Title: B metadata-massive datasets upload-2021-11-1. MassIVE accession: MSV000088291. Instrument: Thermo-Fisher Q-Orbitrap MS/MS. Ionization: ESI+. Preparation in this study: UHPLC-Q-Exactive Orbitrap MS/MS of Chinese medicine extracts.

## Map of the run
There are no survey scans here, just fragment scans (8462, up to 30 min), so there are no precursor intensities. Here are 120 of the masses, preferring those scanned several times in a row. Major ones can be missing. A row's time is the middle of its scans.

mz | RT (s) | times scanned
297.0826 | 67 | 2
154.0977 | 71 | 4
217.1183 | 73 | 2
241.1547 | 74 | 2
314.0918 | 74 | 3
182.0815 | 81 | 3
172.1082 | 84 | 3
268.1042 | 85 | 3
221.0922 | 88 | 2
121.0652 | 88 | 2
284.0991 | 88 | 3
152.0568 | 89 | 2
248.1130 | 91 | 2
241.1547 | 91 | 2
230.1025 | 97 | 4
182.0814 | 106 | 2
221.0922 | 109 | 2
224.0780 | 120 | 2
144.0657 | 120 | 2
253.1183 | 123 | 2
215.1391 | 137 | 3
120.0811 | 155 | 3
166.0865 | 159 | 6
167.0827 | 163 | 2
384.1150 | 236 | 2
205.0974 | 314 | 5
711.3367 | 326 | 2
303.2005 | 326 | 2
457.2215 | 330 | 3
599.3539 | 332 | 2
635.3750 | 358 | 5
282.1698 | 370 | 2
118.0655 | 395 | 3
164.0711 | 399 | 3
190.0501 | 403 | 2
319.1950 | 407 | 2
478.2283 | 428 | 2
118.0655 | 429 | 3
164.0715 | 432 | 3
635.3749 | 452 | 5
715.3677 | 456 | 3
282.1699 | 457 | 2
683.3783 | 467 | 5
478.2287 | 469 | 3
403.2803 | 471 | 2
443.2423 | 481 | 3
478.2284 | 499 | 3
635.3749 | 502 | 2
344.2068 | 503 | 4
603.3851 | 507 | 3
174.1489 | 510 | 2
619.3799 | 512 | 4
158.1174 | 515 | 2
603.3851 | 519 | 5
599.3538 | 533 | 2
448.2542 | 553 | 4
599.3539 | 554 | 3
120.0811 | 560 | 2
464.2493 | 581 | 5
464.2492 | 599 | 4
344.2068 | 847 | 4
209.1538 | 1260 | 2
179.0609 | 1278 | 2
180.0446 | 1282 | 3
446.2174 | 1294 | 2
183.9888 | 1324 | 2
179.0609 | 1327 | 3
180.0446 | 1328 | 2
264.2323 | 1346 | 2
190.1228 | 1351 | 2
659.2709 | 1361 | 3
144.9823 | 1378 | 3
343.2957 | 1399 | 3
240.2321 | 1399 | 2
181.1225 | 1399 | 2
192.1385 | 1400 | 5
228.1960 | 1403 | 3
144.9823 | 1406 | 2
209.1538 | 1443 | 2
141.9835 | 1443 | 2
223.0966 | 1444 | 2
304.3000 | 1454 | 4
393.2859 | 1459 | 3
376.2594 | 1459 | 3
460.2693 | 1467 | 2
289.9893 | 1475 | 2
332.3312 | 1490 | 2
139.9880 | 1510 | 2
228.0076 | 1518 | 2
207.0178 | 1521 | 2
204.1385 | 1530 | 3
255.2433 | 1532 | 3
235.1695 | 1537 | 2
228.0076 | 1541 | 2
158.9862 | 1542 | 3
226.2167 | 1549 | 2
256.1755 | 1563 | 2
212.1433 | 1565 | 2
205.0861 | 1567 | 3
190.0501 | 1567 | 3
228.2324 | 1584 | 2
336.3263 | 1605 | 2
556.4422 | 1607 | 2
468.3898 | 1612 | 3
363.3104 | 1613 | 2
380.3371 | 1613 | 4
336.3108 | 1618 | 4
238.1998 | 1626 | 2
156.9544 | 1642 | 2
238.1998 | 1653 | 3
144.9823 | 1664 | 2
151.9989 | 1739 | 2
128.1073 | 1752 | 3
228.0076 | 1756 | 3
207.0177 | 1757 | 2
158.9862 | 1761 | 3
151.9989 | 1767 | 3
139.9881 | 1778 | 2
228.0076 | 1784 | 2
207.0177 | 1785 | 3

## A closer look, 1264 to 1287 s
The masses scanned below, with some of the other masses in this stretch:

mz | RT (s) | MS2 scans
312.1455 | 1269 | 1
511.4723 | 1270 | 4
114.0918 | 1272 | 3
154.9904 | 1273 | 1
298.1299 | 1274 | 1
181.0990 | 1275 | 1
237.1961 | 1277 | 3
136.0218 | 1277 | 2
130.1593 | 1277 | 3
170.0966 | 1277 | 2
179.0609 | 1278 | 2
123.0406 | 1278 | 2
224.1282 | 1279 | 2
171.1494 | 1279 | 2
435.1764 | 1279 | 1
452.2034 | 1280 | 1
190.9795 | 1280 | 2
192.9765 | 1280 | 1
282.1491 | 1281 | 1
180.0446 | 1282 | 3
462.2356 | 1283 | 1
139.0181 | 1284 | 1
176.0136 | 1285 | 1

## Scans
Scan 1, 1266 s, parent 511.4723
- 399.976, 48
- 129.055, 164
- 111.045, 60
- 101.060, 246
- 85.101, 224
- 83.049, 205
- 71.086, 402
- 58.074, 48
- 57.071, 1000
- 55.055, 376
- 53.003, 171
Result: Tentative composition C32H63O4+. Estimated probability 0.75.

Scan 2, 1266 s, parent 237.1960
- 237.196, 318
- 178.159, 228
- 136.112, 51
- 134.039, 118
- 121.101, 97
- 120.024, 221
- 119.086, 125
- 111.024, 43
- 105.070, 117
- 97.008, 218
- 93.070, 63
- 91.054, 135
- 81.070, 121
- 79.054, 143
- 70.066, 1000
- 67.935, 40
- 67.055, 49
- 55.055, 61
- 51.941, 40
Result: Tentative composition C14H25N2O+. Estimated probability 0.54.

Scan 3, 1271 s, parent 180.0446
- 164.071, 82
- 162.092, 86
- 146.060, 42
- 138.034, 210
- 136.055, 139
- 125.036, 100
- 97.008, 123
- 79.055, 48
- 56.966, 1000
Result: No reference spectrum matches. No formula scored well. Losses from the precursor: C2H2O to 138.034, CO2 to 136.055.

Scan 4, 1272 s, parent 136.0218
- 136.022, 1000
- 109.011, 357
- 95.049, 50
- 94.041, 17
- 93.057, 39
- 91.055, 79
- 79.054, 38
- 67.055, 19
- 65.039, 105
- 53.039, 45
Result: Composition C7H6NS+; not identified further. Estimated probability 1.00. Class: Benzothiazoles.

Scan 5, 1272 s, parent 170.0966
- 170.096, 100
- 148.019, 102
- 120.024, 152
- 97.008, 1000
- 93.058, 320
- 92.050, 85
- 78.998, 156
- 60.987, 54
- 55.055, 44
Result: Composition C12H12N+; not identified further.

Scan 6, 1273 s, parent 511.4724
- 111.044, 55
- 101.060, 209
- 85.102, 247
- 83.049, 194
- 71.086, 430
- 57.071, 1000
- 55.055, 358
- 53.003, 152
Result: Tentative composition C32H63O4+. Estimated probability 0.75.

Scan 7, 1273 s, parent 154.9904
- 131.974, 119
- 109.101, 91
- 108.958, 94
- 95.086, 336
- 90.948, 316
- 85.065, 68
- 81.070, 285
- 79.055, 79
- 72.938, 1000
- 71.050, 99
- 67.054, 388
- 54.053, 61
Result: Likely inorganic or metal-containing ion. Estimated probability 0.80.

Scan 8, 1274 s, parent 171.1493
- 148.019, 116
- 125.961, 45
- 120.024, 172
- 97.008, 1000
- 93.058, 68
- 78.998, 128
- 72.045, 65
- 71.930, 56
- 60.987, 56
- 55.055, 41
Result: Tentative composition C9H19N2O+. The call may need more than this one scan. Some main peaks are unassigned, so the spectrum may be mixed.

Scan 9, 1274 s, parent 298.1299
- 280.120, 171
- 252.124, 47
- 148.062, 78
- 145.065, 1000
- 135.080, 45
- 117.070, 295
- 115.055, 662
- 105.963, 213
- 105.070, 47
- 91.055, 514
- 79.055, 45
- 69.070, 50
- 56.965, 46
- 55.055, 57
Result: Tentative composition C15H16N5O2+. Estimated probability 0.81.

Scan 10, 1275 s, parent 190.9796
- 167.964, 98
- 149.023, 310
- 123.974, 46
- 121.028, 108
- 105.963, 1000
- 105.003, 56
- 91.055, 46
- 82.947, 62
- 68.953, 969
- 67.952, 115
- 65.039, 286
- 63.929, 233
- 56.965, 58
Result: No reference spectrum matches. No formula scored well.

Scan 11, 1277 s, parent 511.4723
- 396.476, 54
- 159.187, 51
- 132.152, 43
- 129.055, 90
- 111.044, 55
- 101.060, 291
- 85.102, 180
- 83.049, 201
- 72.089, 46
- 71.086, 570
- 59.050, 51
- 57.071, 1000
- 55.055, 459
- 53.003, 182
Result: Tentative composition C32H63O4+. Estimated probability 0.75. Class: Fatty Acyls.

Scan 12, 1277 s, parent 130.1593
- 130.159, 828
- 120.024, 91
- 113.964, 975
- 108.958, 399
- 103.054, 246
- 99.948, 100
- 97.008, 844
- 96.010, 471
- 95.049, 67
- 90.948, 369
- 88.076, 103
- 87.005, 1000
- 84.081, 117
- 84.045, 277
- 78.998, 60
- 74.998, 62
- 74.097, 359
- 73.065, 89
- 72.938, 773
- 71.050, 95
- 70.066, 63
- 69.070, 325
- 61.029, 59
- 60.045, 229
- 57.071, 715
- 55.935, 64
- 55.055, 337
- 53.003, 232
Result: Tentative composition C8H20N+. The call may need more than this one scan. Some main peaks are unassigned, so the spectrum may be mixed.

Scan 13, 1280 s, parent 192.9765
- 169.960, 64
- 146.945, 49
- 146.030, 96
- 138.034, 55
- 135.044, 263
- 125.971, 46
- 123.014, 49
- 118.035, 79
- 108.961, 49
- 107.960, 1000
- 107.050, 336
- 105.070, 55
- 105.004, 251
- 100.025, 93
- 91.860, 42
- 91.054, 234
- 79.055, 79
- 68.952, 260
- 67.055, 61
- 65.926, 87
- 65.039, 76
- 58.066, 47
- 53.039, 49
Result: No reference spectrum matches. No formula scored well.

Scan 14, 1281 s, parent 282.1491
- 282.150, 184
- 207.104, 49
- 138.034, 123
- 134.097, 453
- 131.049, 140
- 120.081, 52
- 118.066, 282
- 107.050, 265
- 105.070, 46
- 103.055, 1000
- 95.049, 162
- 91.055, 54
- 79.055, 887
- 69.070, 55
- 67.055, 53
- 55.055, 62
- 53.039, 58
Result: Composition C18H20NO2+; not identified further. Estimated probability 0.99.

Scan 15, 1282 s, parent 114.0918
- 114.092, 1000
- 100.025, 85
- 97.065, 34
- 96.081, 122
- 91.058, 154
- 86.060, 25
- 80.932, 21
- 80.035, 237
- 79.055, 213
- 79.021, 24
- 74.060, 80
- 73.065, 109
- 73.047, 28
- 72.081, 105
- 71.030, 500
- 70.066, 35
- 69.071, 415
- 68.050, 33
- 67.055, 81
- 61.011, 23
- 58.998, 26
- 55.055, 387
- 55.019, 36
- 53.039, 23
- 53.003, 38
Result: Composition C6H12NO+; not identified further. Estimated probability 0.99.

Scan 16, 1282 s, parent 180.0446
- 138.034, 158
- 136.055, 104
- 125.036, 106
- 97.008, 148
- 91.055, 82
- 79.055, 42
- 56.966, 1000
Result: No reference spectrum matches. No formula scored well. Losses from the precursor: C2H2O to 138.034, CO2 to 136.055.

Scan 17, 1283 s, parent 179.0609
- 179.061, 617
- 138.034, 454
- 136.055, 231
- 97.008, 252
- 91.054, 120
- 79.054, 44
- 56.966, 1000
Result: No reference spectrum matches. No formula scored well. Losses from the precursor: HNCO to 136.055. Fragments with one fitting formula: 91.054 C7H7+.

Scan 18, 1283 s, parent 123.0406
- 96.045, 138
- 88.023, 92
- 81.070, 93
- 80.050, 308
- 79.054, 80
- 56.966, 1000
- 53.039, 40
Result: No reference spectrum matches. No formula scored well.

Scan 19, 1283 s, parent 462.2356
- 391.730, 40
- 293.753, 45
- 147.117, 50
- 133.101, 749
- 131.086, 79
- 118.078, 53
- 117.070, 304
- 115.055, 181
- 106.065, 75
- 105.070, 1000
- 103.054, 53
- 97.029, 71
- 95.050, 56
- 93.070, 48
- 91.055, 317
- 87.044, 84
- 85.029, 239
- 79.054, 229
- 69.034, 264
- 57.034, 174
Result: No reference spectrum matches. No formula scored well. Fragments with one fitting formula: 133.101 C10H13+, 117.070 C9H9+, 105.070 C8H9+, 91.055 C7H7+, 69.034 C4H5O+. Commonly read as 91.055 (benzyl or tropylium), though other structures fit.

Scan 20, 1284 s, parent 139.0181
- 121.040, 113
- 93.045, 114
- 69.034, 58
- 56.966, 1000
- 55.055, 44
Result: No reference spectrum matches. No formula scored well. Fragments with one fitting formula: 93.045 C5H5N2+.

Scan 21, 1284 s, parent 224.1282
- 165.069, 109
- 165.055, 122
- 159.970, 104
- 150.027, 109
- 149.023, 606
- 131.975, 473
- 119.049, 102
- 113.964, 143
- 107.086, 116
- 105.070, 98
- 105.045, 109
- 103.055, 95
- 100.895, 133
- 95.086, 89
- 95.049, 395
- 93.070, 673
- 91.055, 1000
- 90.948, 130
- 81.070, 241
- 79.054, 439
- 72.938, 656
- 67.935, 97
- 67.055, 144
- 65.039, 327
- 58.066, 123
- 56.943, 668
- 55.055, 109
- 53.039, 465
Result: Composition C12H18NO3+; not identified further. Estimated probability 0.97.

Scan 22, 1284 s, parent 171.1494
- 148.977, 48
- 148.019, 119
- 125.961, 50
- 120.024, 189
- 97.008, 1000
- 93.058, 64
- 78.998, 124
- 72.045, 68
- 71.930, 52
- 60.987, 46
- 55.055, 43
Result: Tentative composition C9H19N2O+. The call may need more than this one scan. Some main peaks are unassigned, so the spectrum may be mixed.

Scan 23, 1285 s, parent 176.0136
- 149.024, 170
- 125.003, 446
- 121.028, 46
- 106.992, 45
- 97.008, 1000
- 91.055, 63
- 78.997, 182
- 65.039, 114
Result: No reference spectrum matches. No formula scored well.

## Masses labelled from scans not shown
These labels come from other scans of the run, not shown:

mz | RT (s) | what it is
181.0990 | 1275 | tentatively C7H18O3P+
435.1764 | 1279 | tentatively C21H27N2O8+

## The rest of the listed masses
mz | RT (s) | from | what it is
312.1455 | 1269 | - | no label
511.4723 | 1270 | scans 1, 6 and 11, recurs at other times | tentatively C32H63O4+ (perhaps background, or a peak's tail)
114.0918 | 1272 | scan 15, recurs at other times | C6H12NO+ (perhaps background, or a peak's tail)
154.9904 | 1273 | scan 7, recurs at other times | probably an inorganic or metal-containing ion (perhaps background, or a peak's tail)
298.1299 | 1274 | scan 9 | tentatively C15H16N5O2+
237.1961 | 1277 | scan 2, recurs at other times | tentatively C14H25N2O+ (perhaps background, or a peak's tail)
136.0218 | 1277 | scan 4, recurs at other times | C7H6NS+ (perhaps background, or a peak's tail)
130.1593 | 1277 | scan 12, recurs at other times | tentatively C8H20N+ (the spectrum may be mixed) (perhaps background, or a peak's tail)
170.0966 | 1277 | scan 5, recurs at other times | probably C12H12N+ (perhaps background, or a peak's tail)
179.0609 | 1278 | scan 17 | no label
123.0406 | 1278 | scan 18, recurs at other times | no label (perhaps background, or a peak's tail)
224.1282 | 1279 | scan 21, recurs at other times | C12H18NO3+ (perhaps background, or a peak's tail)
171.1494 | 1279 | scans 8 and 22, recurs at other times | tentatively C9H19N2O+ (the spectrum may be mixed) (perhaps background, or a peak's tail)
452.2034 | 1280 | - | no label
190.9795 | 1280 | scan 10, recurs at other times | no label (perhaps background, or a peak's tail)
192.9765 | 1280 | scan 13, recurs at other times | no label (perhaps background, or a peak's tail)
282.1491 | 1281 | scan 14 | C18H20NO2+
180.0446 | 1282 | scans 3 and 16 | no label
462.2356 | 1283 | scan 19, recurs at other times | no label (perhaps background, or a peak's tail)
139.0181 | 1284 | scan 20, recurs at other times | no label (perhaps background, or a peak's tail)
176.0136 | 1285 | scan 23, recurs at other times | no label (perhaps background, or a peak's tail)